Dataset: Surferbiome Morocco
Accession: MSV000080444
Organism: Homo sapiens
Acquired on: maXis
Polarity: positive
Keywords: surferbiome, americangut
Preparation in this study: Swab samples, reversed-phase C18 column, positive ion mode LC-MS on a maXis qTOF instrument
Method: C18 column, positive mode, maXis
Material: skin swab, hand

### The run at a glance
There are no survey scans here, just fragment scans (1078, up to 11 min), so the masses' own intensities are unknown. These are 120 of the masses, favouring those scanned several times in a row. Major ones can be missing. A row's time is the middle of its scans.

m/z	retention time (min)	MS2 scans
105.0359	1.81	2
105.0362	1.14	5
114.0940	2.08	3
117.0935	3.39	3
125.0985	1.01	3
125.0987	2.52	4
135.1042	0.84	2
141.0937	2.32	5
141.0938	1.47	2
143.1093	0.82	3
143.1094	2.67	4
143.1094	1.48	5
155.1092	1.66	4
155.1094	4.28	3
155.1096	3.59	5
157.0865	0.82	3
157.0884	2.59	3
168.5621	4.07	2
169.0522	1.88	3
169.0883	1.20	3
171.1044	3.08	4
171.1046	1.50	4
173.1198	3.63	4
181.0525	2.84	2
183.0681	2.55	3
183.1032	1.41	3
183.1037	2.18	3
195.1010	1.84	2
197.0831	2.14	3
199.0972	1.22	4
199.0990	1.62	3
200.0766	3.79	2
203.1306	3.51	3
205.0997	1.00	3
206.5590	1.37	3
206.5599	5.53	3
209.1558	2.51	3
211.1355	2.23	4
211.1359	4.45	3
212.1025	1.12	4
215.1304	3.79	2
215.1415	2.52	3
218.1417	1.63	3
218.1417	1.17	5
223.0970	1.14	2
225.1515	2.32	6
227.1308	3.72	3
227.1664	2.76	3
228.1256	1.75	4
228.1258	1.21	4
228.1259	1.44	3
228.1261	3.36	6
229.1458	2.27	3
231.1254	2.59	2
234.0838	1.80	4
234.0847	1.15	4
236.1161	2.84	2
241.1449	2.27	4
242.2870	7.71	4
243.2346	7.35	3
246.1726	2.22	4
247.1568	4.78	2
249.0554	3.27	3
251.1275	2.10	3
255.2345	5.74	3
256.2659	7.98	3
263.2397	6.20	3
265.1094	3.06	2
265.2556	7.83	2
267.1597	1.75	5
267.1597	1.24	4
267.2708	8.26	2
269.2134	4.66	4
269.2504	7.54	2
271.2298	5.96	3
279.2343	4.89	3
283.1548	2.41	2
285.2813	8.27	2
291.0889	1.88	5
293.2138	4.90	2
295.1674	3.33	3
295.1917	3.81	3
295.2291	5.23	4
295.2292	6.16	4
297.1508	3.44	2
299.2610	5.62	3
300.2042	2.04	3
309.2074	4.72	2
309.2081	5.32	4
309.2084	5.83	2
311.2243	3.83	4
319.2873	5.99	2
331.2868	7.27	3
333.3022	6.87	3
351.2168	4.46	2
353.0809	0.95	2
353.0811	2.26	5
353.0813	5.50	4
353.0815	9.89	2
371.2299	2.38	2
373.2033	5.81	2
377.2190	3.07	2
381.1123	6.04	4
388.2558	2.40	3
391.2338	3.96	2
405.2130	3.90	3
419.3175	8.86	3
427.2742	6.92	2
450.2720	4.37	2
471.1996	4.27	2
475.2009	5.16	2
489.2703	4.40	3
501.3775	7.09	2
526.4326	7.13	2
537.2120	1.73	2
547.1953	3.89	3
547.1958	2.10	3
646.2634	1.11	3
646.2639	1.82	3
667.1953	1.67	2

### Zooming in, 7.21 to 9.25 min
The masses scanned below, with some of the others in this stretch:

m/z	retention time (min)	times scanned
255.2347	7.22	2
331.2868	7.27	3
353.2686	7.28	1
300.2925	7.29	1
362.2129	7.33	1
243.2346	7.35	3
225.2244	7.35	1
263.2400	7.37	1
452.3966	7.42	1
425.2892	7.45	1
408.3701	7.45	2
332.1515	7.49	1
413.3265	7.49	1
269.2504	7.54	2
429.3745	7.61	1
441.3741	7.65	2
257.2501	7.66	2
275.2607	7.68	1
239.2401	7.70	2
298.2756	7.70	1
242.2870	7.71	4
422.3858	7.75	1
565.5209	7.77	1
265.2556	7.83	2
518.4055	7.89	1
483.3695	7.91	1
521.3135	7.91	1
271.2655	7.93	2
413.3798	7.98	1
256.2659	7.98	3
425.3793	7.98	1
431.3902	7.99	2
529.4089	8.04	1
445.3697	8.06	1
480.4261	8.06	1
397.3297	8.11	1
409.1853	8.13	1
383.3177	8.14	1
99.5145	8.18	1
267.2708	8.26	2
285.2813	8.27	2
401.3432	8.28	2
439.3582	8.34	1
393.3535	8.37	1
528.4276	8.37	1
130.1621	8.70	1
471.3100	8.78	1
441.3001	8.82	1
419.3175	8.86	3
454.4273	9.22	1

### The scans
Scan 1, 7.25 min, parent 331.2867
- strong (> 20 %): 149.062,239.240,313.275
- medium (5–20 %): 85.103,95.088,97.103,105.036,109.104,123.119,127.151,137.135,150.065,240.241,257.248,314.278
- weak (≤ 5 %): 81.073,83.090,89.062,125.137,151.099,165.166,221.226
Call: C19H38O4, [M+H]+: MG 16:0 or an isomer (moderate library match). Could also be Ceratodictyol. (monoacylglycerol).
Annotated peaks: 85.103 C6H13+; 95.088 C7H11+; 97.103 C7H13+; 109.104 C8H13+; 123.119 C9H15+; 127.151 C9H19+; 165.166 C12H21+; 221.226 C16H29+; 239.240 C16H31O+ (C3H8O3 lost); 257.248 C16H33O2+ (C3H6O2 lost); 313.275 C19H37O3+ (H2O lost)

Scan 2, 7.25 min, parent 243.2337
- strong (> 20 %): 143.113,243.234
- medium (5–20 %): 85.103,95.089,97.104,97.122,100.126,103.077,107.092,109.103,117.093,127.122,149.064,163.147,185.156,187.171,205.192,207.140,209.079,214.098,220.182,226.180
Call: Best ion formula, uncertain: C15H31O2+.

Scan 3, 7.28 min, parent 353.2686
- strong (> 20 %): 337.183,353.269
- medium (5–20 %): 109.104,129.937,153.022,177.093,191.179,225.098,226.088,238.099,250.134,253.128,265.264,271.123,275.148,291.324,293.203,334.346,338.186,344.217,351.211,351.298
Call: Comes out with scan 1, and the two masses fit one molecule, C19H38O4, as [M+H]+ there and [M+Na]+ here. That would make the ion C19H38NaO4+.

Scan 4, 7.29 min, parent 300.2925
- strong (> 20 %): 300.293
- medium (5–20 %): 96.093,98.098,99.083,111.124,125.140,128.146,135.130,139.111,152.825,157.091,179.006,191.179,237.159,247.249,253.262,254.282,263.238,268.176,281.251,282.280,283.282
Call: Best ion formula, uncertain: C18H38NO2+.

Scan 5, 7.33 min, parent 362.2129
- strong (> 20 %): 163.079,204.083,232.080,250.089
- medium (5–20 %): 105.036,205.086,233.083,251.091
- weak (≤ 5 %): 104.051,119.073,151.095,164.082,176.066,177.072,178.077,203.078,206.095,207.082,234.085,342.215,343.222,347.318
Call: Level 3: C24H27NO2 | [M+H]+ | Octocrylene or isomer | CCCCC(CC)COC(=O)C(C#N)=C(c1ccccc1)c1ccccc1.
Annotated peaks: 177.072 C14H9+ (C10H19NO2 lost); 204.083 C15H10N+ (C9H18O2 lost); 207.082 C15H11O+ (C9H17NO lost); 232.080 C16H10NO+ (C8H18O lost); 250.089 C16H12NO2+ (C8H16 lost)

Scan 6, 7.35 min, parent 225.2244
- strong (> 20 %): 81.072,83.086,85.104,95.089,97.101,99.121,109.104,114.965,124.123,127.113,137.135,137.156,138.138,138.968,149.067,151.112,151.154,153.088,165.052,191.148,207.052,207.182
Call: Ion formula C15H29O+; adduct and structure open. This scan alone may not settle the call. Some main peaks are unassigned, so the spectrum may be mixed.

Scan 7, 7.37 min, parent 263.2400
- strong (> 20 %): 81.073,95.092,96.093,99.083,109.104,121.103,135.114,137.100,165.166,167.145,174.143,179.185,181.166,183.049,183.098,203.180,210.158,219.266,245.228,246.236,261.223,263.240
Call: Best ion formula, uncertain: C18H31O+.

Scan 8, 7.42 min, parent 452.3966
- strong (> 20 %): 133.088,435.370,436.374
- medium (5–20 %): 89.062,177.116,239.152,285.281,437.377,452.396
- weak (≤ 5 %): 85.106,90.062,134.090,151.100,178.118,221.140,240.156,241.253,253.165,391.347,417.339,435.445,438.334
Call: Tentatively CCCCCCCCCCCCCCOCCOCCOCCOCCOCCO or a related isomer (C24H50O6, [M+NH4]+). Likely class: Organooxygen compounds.
Annotated peaks: 239.152 C10H23O6+; 241.253 C16H33O+; 435.370 C24H51O6+ (NH3 lost); 452.396 C24H54NO6+ precursor

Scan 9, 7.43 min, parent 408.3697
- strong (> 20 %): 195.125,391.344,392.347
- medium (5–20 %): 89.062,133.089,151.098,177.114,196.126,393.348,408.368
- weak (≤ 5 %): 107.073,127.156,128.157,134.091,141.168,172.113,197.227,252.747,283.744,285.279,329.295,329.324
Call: Likely formula C22H46O5 ([M+NH4]+, ion C22H50NO5+).
Possible structures for C22H46O5 [M+NH4]+ (probability): 2-[2-[2-(2-tetradecoxyethoxy)ethoxy]ethoxy]ethanol, CCCCCCCCCCCCCCOCCOCCOCCOCCO 45%; CCCCCCCCCCC(C)CCOCCOCCOCCOCCO (in silico) 3%; other 52%
Annotated peaks: 151.098 C6H15O4+; 195.125 C8H19O5+; 391.344 C22H47O5+ (NH3 lost); 408.368 C22H50NO5+ precursor

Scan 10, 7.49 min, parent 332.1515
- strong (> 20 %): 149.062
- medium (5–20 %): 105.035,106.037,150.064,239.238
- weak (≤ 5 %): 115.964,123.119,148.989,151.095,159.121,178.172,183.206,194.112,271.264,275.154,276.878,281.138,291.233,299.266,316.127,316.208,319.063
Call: Tentatively Diethylene glycol dibenzoate, O=C(OCCOCCOC(=O)c1ccccc1)c1ccccc1 (C18H18O5, [M+NH4]+). Likely class: Benzene and substituted derivatives. This scan alone may not settle the call.
Possible structures for C18H18O5 [M+NH4]+ (probability): Diethylene glycol dibenzoate, O=C(OCCOCCOC(=O)c1ccccc1)c1ccccc1 64%; other 36%
Annotated peaks: 105.035 C7H5O+; 149.062 C9H9O2+ (C9H13NO3 lost)

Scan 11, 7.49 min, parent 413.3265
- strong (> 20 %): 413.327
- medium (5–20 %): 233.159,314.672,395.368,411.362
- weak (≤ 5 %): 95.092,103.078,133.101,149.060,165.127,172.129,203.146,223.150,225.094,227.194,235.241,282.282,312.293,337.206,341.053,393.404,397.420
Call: Appears at about the same time as scan 9, and together they fit one molecule, C22H46O5, as [M+NH4]+ there and [M+Na]+ here. That would make the ion C22H46NaO5+.

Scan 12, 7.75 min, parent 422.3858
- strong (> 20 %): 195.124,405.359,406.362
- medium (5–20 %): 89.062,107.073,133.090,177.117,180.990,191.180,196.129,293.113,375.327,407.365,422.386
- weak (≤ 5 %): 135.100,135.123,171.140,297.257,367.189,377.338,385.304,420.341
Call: Best ion formula, uncertain: C23H52NO5+. The call may need more than this one scan.
Possible structures for C23H48O5 [M+NH4]+ (probability): 2-[2-[2-(2-pentadecoxyethoxy)ethoxy]ethoxy]ethanol, CCCCCCCCCCCCCCCOCCOCCOCCOCCO 26%; other 74%
Annotated peaks: 171.140 C10H19O2+; 191.180 C14H23+; 195.124 C8H19O5+; 405.359 C23H49O5+ (NH3 lost); 422.386 C23H52NO5+ precursor

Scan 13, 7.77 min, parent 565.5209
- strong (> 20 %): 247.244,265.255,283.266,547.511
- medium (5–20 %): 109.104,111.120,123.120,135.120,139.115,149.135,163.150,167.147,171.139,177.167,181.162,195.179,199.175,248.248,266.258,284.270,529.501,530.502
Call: Ion formula C36H69O4+; adduct and structure open.
Annotated peaks: 109.104 C8H13+; 149.135 C11H17+; 163.150 C12H19+; 171.139 C10H19O2+; 181.162 C12H21O+; 247.244 C18H31+; 265.255 C18H33O+; 283.266 C18H35O2+; 529.501 C36H65O2+ (2 H2O lost); 547.511 C36H67O3+ (H2O lost)

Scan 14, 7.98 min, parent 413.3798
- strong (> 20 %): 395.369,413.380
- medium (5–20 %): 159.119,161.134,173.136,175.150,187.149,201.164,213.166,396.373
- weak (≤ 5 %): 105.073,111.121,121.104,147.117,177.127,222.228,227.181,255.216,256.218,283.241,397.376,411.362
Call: Ion formula C29H49O+; adduct and structure open.
Possible structures for C29H48O [M+H]+ (probability): CC(C)CCCC(C)C1CCC2C3=CC=C4CCC(O)CCC4(C)C(CCC21C)C3 13%; other 87%
Annotated peaks: 147.117 C11H15+; 159.119 C12H15+; 161.134 C12H17+; 175.150 C13H19+; 177.127 C12H17O+; 187.149 C14H19+; 201.164 C15H21+; 213.166 C16H21+; 227.181 C17H23+ (C12H26O lost); 283.241 C21H31+ (C8H18O lost); 395.369 C29H47+ (H2O lost); 413.380 C29H49O+ precursor

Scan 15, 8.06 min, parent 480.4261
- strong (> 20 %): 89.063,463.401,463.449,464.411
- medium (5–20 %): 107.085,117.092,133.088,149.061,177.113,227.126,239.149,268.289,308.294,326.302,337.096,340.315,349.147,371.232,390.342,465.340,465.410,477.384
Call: Losses from the precursor: NH3 to 463.401.

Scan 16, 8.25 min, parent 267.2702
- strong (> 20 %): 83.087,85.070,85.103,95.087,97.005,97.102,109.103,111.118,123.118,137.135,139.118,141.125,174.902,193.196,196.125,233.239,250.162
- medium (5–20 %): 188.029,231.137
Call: Ion formula C18H35O+; adduct and structure open.
Annotated peaks: 83.087 C6H11+ (C12H24O lost); 85.103 C6H13+ (C12H22O lost); 95.087 C7H11+ (C11H24O lost); 97.102 C7H13+ (C11H22O lost); 109.103 C8H13+ (C10H22O lost); 111.118 C8H15+ (C10H20O lost); 123.118 C9H15+ (C9H20O lost); 137.135 C10H17+ (C8H18O lost); 193.196 C14H25+ (C4H10O lost)

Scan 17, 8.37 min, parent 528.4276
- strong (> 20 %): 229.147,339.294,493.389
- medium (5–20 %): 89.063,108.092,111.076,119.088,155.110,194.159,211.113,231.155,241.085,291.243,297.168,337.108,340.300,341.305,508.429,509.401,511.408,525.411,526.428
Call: Losses from the precursor: H2O + NH3 to 493.389. Formula candidates: C30H58NO6+, score 0.32.

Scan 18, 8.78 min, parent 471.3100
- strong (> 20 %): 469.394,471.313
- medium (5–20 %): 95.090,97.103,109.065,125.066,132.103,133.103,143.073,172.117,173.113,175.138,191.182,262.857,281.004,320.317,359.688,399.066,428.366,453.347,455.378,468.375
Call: By mass alone: 133.103 C10H13+, 97.103 C7H13+.

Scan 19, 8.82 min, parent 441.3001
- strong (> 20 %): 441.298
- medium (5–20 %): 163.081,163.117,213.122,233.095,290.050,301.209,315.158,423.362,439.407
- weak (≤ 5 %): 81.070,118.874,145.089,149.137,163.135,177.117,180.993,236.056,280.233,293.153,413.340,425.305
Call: Ion formula C26H42NaO4+; adduct and structure open. Another ion of the same compound would help confirm this.

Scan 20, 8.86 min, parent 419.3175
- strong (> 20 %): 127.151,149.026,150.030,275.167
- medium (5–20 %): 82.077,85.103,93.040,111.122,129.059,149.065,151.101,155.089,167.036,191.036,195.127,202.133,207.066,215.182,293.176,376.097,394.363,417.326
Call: Ion formula C26H43O4+; adduct and structure open. Likely class: Benzene and substituted derivatives.
Possible structures for C26H42O4 [M+H]+ (probability): Diisononyl phthalate, CC(C)CCCCCCOC(=O)c1ccccc1C(=O)OCCCCCCC(C)C 9%; bis(4,5-dimethylheptyl) benzene-1,2-dicarboxylate, CCC(C)C(C)CCCOC(=O)c1ccccc1C(=O)OCCCC(C)C(C)CC 4%; Bis(3,5,5-trimethylhexyl) phthalate, CC(CCOC(=O)c1ccccc1C(=O)OCCC(C)CC(C)(C)C)CC(C)(C)C 3%; other 84%
Annotated peaks: 85.103 C6H13+; 149.026 C8H5O3+; 167.036 C8H7O4+; 207.066 C11H11O4+; 215.182 C16H23+; 275.167 C17H23O3+ (C9H20O lost); 293.176 C17H25O4+ (C9H18 lost)

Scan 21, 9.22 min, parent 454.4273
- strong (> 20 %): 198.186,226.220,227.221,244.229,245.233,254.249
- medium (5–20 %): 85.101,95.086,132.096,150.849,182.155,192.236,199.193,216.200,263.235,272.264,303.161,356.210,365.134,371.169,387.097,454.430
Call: Best ion formula, uncertain: C28H56NO3+.
Possible structures for C28H55NO3 [M+H]+ (probability): 12-(hexadecanoylamino)dodecanoic acid, CCCCCCCCCCCCCCCC(=O)NCCCCCCCCCCCC(=O)O 11%; other 89%
Annotated peaks: 85.101 C6H13+; 95.086 C7H11+; 182.155 C11H20NO+; 198.186 C12H24NO+; 216.200 C12H26NO2+; 226.220 C14H28NO+; 244.229 C14H30NO2+; 254.249 C16H32NO+; 454.430 C28H56NO3+ precursor

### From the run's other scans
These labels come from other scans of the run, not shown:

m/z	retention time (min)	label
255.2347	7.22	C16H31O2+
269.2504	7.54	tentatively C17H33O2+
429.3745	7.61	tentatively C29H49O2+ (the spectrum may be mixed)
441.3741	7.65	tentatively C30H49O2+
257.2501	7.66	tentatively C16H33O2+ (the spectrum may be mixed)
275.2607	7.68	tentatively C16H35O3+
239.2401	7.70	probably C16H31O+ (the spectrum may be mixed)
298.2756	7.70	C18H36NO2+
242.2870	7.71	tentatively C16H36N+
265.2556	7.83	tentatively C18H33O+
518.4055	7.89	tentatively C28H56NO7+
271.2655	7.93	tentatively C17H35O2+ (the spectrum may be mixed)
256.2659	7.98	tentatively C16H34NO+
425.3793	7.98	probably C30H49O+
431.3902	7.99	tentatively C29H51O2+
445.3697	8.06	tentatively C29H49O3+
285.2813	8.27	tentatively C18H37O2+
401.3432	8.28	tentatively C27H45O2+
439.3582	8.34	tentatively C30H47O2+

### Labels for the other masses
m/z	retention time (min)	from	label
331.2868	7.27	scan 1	tentatively MG 16:0 or an isomer, C19H38O4 [M+H]+
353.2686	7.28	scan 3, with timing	probably [M+Na]+ of the molecule that gives 331.2868 (tentatively MG 16:0 or an isomer)
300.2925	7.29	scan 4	tentatively C18H38NO2+
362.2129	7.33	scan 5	tentatively Octocrylene or an isomer, C24H27NO2 [M+H]+, usually a lab contaminant
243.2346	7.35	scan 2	tentatively C15H31O2+
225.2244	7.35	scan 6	probably C15H29O+ (the spectrum may be mixed)
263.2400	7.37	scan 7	tentatively C18H31O+
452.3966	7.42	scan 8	tentatively CCCCCCCCCCCCCCOCCOCCOCCOCCOCCO or an isomer, C24H50O6 [M+NH4]+, usually a lab contaminant
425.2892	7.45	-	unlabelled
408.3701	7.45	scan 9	probably C22H46O5 [M+NH4]+
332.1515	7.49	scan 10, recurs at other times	tentatively Diethylene glycol dibenzoate, C18H18O5 [M+NH4]+, usually a lab contaminant (perhaps background, or a peak's tail)
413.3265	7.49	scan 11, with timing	probably [M+Na]+ of the molecule that gives 408.3701 (C22H46O5)
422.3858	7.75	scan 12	tentatively C23H52NO5+
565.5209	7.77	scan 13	C36H69O4+
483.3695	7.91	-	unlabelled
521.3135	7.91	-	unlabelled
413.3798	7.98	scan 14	C29H49O+
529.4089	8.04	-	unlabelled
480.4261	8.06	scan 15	unlabelled
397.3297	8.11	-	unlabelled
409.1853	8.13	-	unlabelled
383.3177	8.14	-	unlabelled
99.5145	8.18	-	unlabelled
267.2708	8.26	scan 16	C18H35O+
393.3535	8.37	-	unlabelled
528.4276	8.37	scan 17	unlabelled
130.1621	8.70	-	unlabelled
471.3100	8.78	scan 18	unlabelled
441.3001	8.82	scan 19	probably C26H42NaO4+
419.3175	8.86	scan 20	C26H43O4+
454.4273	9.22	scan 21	tentatively C28H56NO3+

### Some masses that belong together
- At 7.27 min, 2 masses probably come from one molecule, tentatively MG 16:0 or an isomer (C19H38O4): 331.2868 [M+H]+ and 353.2686 [M+Na]+.
- At 7.45 min, 2 masses probably come from one molecule, C22H46O5: 408.3701 [M+NH4]+ and 413.3265 [M+Na]+.